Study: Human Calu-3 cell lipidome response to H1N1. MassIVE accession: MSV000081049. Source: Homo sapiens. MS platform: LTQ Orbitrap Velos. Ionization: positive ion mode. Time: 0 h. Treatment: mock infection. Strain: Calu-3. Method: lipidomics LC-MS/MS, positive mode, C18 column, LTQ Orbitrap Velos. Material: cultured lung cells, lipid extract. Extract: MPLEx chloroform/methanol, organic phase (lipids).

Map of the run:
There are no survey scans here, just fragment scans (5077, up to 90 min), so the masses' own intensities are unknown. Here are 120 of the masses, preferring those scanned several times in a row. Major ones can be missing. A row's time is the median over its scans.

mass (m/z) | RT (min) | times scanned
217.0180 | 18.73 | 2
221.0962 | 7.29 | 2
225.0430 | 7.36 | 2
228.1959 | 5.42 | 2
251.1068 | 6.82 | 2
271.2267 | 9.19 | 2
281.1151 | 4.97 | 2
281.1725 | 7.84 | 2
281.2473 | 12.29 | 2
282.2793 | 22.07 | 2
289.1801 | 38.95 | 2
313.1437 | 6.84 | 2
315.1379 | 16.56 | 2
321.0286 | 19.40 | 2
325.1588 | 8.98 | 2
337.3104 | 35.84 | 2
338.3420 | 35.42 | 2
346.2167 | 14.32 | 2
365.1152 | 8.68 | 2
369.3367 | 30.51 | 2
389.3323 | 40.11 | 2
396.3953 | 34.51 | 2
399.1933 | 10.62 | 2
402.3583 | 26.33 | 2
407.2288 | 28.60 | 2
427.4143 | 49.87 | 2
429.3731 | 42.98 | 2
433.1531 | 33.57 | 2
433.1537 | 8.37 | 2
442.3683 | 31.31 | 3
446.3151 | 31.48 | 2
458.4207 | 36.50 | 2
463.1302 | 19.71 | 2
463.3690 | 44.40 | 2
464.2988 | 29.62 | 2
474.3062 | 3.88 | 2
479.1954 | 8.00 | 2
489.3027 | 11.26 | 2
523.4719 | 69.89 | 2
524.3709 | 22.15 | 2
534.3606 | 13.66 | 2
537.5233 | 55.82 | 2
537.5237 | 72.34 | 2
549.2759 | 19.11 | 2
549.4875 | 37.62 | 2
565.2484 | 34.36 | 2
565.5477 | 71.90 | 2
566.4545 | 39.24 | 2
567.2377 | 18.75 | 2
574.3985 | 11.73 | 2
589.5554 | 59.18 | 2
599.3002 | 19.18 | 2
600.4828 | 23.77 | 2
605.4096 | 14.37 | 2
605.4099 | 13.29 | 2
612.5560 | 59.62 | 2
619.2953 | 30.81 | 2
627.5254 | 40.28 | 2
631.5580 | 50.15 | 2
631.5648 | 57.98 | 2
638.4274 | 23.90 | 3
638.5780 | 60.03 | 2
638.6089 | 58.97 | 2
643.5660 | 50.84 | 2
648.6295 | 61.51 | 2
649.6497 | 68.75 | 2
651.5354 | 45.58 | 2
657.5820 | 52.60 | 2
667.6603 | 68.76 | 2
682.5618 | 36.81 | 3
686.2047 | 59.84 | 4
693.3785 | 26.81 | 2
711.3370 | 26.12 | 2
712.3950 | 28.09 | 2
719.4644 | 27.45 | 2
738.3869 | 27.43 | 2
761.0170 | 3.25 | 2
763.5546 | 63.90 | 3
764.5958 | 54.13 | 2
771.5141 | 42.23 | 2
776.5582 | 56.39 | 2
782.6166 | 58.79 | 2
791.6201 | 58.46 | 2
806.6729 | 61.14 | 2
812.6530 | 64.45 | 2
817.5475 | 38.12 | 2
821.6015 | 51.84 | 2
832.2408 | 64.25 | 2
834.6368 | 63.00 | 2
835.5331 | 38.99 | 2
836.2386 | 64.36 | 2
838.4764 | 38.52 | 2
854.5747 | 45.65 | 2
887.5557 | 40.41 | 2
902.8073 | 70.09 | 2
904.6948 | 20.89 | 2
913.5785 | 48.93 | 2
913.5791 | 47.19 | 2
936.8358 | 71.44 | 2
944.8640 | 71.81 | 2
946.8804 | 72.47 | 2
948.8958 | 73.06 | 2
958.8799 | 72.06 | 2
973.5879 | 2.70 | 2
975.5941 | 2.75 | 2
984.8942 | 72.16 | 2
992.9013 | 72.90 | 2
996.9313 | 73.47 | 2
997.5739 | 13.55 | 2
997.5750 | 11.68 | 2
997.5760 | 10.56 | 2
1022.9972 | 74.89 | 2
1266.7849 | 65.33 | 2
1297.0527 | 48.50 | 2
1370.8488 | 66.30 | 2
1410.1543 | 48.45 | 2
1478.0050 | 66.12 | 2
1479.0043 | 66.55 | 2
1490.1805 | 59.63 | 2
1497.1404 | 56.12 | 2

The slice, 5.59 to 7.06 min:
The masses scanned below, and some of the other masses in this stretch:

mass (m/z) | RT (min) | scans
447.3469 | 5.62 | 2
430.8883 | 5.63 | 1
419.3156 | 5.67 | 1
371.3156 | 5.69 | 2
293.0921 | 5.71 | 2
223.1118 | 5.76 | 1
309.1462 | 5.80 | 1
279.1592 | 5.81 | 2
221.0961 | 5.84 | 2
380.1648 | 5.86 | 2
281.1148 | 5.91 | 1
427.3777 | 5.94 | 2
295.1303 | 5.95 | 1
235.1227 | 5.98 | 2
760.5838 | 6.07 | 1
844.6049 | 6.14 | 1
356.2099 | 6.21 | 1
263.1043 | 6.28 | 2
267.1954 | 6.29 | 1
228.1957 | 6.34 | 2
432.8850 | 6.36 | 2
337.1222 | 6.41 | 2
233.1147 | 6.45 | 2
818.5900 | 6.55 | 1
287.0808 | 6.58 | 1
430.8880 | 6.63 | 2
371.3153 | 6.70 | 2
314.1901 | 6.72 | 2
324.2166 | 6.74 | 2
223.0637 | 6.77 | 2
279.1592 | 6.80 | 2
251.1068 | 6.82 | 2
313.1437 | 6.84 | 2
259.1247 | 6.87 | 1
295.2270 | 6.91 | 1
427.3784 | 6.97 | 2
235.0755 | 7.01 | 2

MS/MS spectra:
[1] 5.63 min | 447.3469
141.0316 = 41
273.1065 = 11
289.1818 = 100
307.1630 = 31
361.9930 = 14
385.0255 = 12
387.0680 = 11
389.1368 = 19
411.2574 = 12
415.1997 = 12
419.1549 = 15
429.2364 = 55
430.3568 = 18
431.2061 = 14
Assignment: Best ion formula, uncertain: C28H47O4+. Some main peaks are unassigned, so the spectrum may be mixed.

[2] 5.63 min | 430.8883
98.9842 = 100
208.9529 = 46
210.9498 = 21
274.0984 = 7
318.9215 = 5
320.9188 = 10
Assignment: Reads as inorganic or metal-containing ion. (p = 0.80)

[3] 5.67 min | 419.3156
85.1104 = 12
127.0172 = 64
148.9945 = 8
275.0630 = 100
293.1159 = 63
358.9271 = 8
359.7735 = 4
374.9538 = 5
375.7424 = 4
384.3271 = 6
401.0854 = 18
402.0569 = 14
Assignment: Best ion formula, uncertain: C26H43O4+. Some main peaks are unassigned, so the spectrum may be mixed.

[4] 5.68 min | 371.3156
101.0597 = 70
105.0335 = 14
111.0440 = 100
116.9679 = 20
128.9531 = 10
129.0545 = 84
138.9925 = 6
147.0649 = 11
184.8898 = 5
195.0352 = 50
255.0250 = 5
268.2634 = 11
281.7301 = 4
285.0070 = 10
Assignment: [M+H]+ of C22H42O4; a weak lead is Di(2-ethylhexyl) adipate, CCCCC(CC)COC(=O)CCCCC(=O)OCC(CC)CCCC or something close to it. (p = 0.69).
Peak assignments: 101.0597 C5H9O2+; 105.0335 C7H5O+; 111.0440 C6H7O2+; 129.0545 C6H9O3+; 147.0649 C6H11O4+
Ranked candidates for C22H42O4 [M+H]+: Di(2-ethylhexyl) adipate, CCCCC(CC)COC(=O)CCCCC(=O)OCC(CC)CCCC 0.38; Dioctyl adipate, CCCCCCCCOC(=O)CCCCC(=O)OCCCCCCCC 0.05; none of these 0.57

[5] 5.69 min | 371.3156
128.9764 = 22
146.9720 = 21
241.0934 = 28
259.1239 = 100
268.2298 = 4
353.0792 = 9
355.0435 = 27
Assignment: Ion formula C22H43O4+; adduct and structure open. A better scan would help confirm this. Some main peaks are unassigned, so the spectrum may be mixed.

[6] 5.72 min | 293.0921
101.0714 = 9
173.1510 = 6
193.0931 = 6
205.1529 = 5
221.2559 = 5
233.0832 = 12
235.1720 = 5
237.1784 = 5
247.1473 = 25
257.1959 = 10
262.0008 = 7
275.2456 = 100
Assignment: Ion formula C17H13N2O3+; adduct and structure open. A better scan would help confirm this. Some main peaks are unassigned, so the spectrum may be mixed.

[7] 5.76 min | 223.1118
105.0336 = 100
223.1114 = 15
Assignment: Likely formula C16H14O ([M+H]+, ion C16H15O+). (p = 0.87).
Peak assignments: 105.0336 C7H5O+ loss of C9H10; 223.1114 C16H15O+ (precursor)
Ranked candidates for C16H14O [M+H]+: Dypnone, CC(=CC(=O)c1ccccc1)c1ccccc1 0.11; 1,4-diphenylbut-3-en-1-one, O=C(CC=Cc1ccccc1)c1ccccc1 0.03; none of these 0.86

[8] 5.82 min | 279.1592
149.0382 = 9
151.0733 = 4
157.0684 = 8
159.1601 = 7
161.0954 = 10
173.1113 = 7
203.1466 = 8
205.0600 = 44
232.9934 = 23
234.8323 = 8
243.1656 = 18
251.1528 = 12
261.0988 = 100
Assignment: Ion formula C16H23O4+; adduct and structure open. A better scan would help confirm this. Some main peaks are unassigned, so the spectrum may be mixed.

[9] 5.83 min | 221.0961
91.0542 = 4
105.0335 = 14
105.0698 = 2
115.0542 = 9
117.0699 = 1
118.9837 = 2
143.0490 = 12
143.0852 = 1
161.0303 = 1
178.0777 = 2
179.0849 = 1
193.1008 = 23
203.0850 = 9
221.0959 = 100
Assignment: Ion formula C16H13O+; adduct and structure open. (p = 1.00).
Peak assignments: 91.0542 C7H7+ loss of C9H6O; 105.0335 C7H5O+ loss of C9H8; 105.0698 C8H9+ loss of C8H4O; 115.0542 C9H7+ loss of C7H6O; 117.0699 C9H9+ loss of C7H4O; 143.0490 C10H7O+ loss of C6H6; 179.0849 C14H11+ loss of C2H2O; 193.1008 C15H13+ loss of CO; 203.0850 C16H11+ loss of H2O; 221.0959 C16H13O+ (precursor)

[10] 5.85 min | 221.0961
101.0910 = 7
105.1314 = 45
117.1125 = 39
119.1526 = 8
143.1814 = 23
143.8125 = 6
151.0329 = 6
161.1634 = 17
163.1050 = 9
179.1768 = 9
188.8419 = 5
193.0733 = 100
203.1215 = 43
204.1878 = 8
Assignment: Ion formula C16H13O+; adduct and structure open. A better scan would help confirm this. Some main peaks are unassigned, so the spectrum may be mixed.

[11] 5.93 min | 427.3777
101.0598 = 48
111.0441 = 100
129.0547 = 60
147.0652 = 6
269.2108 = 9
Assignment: Likely formula C26H50O4 ([M+H]+, ion C26H51O4+). (p = 0.99). Class: Fatty Acyls.
Peak assignments: 101.0598 C5H9O2+; 111.0441 C6H7O2+; 129.0547 C6H9O3+; 147.0652 C6H11O4+; 269.2108 C16H29O3+ loss of C10H22O
Ranked candidates for C26H50O4 [M+H]+: bis(8-methylnonyl) hexanedioate, CC(C)CCCCCCCOC(=O)CCCCC(=O)OCCCCCCCC(C)C 0.21; didecyl hexanedioate, CCCCCCCCCCOC(=O)CCCCC(=O)OCCCCCCCCCC 0.08; bis(5-methyl-2-propan-2-ylhexyl) hexanedioate, CC(C)CCC(COC(=O)CCCCC(=O)OCC(CCC(C)C)C(C)C)C(C)C 0.03; none of these 0.68

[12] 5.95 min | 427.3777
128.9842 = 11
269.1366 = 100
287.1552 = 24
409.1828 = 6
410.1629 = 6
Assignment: Ion formula C26H51O4+; adduct and structure open. A better scan would help confirm this. Some main peaks are unassigned, so the spectrum may be mixed.

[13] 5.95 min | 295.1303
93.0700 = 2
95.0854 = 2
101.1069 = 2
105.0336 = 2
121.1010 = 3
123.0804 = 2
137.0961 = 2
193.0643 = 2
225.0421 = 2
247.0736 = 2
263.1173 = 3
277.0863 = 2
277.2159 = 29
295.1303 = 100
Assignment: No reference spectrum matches. No formula scored well. Small ions: 137.0961 C9H13O+, 123.0804 C8H11O+, 121.1010 C9H13+, 101.1069 C5H13N2+, 95.0854 C7H11+, 93.0700 C7H9+.

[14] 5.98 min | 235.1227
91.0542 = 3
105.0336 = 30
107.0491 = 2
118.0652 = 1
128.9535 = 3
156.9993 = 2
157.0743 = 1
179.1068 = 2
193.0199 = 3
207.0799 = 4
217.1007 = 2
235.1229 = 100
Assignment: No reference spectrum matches. No formula scored well.

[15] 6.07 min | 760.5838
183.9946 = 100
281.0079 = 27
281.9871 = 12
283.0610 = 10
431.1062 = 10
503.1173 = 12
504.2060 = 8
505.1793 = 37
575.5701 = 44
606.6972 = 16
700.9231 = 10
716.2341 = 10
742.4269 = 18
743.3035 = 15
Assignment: Tentatively the lipid PC 34:1 (C42H82NO8P, [M+H]+).

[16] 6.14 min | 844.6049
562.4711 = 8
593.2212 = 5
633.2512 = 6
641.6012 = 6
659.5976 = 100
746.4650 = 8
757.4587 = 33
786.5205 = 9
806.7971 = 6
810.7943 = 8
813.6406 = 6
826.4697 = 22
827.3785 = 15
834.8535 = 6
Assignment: Lipid: PS 40:2 (C46H86NO10P, [M+H]+). Only the total of carbons and double bonds is known.
Peak assignments: 641.6012 C40H82O3P+; 659.5976 C43H79O4+ loss of C3H8NO6P

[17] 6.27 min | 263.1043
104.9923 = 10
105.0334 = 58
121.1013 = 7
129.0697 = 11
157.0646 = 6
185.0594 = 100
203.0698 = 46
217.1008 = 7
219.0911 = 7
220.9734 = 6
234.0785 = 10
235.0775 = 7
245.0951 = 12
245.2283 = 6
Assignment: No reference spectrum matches. No formula scored well. Small ions: 129.0697 C10H9+, 121.1013 C9H13+.

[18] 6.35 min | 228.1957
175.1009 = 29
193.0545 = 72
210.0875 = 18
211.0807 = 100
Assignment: Ion formula C13H26NO2+; adduct and structure open. Some main peaks are unassigned, so the spectrum may be mixed.

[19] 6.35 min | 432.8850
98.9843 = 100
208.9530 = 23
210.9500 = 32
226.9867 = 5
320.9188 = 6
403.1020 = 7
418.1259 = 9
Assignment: Reads as inorganic or metal-containing ion. (p = 0.80)

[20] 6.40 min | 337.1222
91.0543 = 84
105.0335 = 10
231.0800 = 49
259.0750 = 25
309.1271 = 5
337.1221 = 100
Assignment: Best ion formula, uncertain: C24H17O2+. (p = 0.51).
Peak assignments: 91.0543 C7H7+; 105.0335 C7H5O+; 231.0800 C17H11O+ loss of C7H6O; 259.0750 C18H11O2+ loss of C6H6; 309.1271 C23H17O+ loss of CO; 337.1221 C24H17O2+ (precursor)

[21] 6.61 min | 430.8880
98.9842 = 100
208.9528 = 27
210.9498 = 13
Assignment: Reads as inorganic or metal-containing ion. (p = 0.80)

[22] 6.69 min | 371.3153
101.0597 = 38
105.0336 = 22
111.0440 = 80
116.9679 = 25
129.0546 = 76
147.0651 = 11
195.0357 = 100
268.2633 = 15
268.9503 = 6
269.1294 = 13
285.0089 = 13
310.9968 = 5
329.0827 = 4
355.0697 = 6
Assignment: Ion formula C22H43O4+; adduct and structure open. (p = 0.98).
Peak assignments: 101.0597 C5H9O2+; 105.0336 C7H5O+; 111.0440 C6H7O2+; 129.0546 C6H9O3+; 147.0651 C6H11O4+

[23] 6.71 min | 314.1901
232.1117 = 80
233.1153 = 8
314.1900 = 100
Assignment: Likely formula C23H23N ([M+H]+, ion C23H24N+). (p = 0.83).
Peak assignments: 232.1117 C17H14N+ loss of C6H10; 314.1900 C23H24N+ (precursor)

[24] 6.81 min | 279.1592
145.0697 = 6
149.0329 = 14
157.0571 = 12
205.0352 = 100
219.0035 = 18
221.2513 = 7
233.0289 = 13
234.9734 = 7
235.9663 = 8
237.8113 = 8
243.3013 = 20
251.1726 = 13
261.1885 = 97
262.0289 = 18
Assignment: Ion formula C16H23O4+; adduct and structure open. A better scan would help confirm this. Some main peaks are unassigned, so the spectrum may be mixed.

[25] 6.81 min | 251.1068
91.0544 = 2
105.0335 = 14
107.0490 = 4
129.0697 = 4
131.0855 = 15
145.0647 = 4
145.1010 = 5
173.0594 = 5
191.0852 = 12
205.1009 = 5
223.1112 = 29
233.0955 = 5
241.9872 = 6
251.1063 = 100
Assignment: Ion formula C17H15O2+; adduct and structure open. (p = 1.00).
Peak assignments: 91.0544 C7H7+ loss of C10H8O2; 105.0335 C7H5O+ loss of C10H10O; 107.0490 C7H7O+ loss of C10H8O; 129.0697 C10H9+ loss of C7H6O2; 131.0855 C10H11+ loss of C7H4O2; 145.0647 C10H9O+ loss of C7H6O; 173.0594 C11H9O2+ loss of C6H6; 191.0852 C15H11+ loss of C2H4O2; 205.1009 C16H13+ loss of CH2O2; 223.1112 C16H15O+ loss of CO; 233.0955 C17H13O+ loss of H2O; 251.1063 C17H15O2+ (precursor)

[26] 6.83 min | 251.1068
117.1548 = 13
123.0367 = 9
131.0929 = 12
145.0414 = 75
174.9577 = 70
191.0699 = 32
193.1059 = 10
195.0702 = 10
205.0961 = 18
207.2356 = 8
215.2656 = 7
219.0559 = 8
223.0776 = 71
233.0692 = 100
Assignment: Ion formula C17H15O2+; adduct and structure open. A better scan would help confirm this. Some main peaks are unassigned, so the spectrum may be mixed.

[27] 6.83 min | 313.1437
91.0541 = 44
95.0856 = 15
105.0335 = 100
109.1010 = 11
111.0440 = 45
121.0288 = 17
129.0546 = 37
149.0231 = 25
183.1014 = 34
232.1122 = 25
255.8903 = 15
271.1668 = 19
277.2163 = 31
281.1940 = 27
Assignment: Likely formula C19H20O4 ([M+H]+, ion C19H21O4+). (p = 0.81).
Peak assignments: 91.0541 C7H7+; 95.0856 C7H11+; 105.0335 C7H5O+; 109.1010 C8H13+; 111.0440 C6H7O2+; 121.0288 C7H5O2+ loss of C12H16O2; 129.0546 C6H9O3+ loss of C13H12O; 149.0231 C8H5O3+ loss of C11H16O; 183.1014 C10H15O3+ loss of C9H6O

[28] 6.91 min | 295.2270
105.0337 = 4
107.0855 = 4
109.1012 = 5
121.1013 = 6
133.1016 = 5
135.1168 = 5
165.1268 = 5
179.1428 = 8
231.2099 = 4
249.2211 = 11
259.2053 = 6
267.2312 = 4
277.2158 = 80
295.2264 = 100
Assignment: Likely formula C18H30O3 ([M+H]+, ion C18H31O3+). (p = 0.86).
Peak assignments: 105.0337 C7H5O+; 107.0855 C8H11+ loss of C10H20O3; 109.1012 C8H13+ loss of C10H18O3; 121.1013 C9H13+ loss of C9H18O3; 133.1016 C10H13+ loss of C8H18O3; 135.1168 C10H15+ loss of C8H16O3; 165.1268 C11H17O+ loss of C7H14O2; 179.1428 C12H19O+ loss of C6H12O2; 231.2099 C17H27+ loss of CH2O2 + H2O; 249.2211 C17H29O+ loss of CH2O2; 259.2053 C18H27O+ loss of 2 H2O; 267.2312 C17H31O2+ loss of CO; 277.2158 C18H29O2+ loss of H2O; 295.2264 C18H31O3+ (precursor)
Ranked candidates for C18H30O3 [M+H]+: 13-(3-oxocyclopenten-1-yl)tridecanoic acid, O=C(O)CCCCCCCCCCCCC1=CC(=O)CC1 0.08; CCCCCC1=C(CCCCCCCC(=O)O)CCC1=O (in silico) 0.04; 8-((1R,5S)-2-oxo-5-pentylcyclopent-3-en-1-yl)octanoic acid, CCCCCC1C=CC(=O)C1CCCCCCCC(=O)O 0.04; none of these 0.84

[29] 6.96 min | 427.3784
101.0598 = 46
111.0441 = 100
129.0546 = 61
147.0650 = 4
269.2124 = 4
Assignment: Likely formula C26H50O4 ([M+H]+, ion C26H51O4+). (p = 0.99). Class: Fatty Acyls.
Peak assignments: 101.0598 C5H9O2+; 111.0441 C6H7O2+; 129.0546 C6H9O3+; 147.0650 C6H11O4+
Ranked candidates for C26H50O4 [M+H]+: bis(8-methylnonyl) hexanedioate, CC(C)CCCCCCCOC(=O)CCCCC(=O)OCCCCCCCC(C)C 0.21; didecyl hexanedioate, CCCCCCCCCCOC(=O)CCCCC(=O)OCCCCCCCCCC 0.08; bis(5-methyl-2-propan-2-ylhexyl) hexanedioate, CC(C)CCC(COC(=O)CCCCC(=O)OCC(CCC(C)C)C(C)C)C(C)C 0.03; none of these 0.68

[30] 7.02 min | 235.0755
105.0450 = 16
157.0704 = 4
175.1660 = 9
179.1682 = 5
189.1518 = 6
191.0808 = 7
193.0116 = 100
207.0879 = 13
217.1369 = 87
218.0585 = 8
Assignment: Best ion formula, uncertain: C16H11O2+. A better scan would help confirm this. Some main peaks are unassigned, so the spectrum may be mixed.

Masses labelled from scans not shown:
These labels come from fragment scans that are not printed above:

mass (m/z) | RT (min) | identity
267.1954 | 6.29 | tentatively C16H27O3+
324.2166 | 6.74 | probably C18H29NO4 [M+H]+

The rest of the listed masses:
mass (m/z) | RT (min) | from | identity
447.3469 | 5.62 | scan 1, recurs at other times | tentatively C28H47O4+ (the spectrum may be mixed) (perhaps background, or a peak's tail)
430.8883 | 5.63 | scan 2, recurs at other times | probably an inorganic or metal-containing ion (perhaps background, or a peak's tail)
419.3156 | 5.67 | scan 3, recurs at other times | tentatively C26H43O4+ (the spectrum may be mixed) (perhaps background, or a peak's tail)
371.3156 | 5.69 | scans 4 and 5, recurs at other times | tentatively Di(2-ethylhexyl) adipate or an isomer, C22H42O4 [M+H]+, usually a lab contaminant (perhaps background, or a peak's tail)
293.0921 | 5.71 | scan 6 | probably C17H13N2O3+ (the spectrum may be mixed)
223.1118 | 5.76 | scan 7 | probably C16H14O [M+H]+
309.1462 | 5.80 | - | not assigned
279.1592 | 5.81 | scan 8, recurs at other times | probably C16H23O4+ (the spectrum may be mixed) (perhaps background, or a peak's tail)
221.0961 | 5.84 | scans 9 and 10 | C16H13O+
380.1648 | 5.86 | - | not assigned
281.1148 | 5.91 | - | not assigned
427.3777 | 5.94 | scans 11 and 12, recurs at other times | probably C26H50O4 [M+H]+ (perhaps background, or a peak's tail)
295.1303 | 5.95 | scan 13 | not assigned
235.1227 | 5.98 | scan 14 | not assigned
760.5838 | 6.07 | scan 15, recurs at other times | tentatively PC 34:1, C42H82NO8P [M+H]+ (perhaps background, or a peak's tail)
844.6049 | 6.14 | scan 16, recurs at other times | PS 40:2, C46H86NO10P [M+H]+ (perhaps background, or a peak's tail)
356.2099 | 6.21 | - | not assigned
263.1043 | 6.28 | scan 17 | not assigned
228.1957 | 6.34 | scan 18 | probably C13H26NO2+ (the spectrum may be mixed)
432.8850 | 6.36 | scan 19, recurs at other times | probably an inorganic or metal-containing ion (perhaps background, or a peak's tail)
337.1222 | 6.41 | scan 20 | tentatively C24H17O2+
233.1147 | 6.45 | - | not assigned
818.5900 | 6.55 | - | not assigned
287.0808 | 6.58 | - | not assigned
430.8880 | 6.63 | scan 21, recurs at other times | probably an inorganic or metal-containing ion (perhaps background, or a peak's tail)
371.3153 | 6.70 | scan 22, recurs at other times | C22H43O4+ (perhaps background, or a peak's tail)
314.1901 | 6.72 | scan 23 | probably C23H23N [M+H]+
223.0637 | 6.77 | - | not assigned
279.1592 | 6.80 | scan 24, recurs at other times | probably C16H23O4+ (the spectrum may be mixed) (perhaps background, or a peak's tail)
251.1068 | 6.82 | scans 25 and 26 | C17H15O2+
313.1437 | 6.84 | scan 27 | probably C19H20O4 [M+H]+
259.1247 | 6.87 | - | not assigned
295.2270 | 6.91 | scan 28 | probably C18H30O3 [M+H]+
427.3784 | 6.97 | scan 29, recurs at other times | probably C26H50O4 [M+H]+ (perhaps background, or a peak's tail)
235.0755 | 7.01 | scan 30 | tentatively C16H11O2+ (the spectrum may be mixed)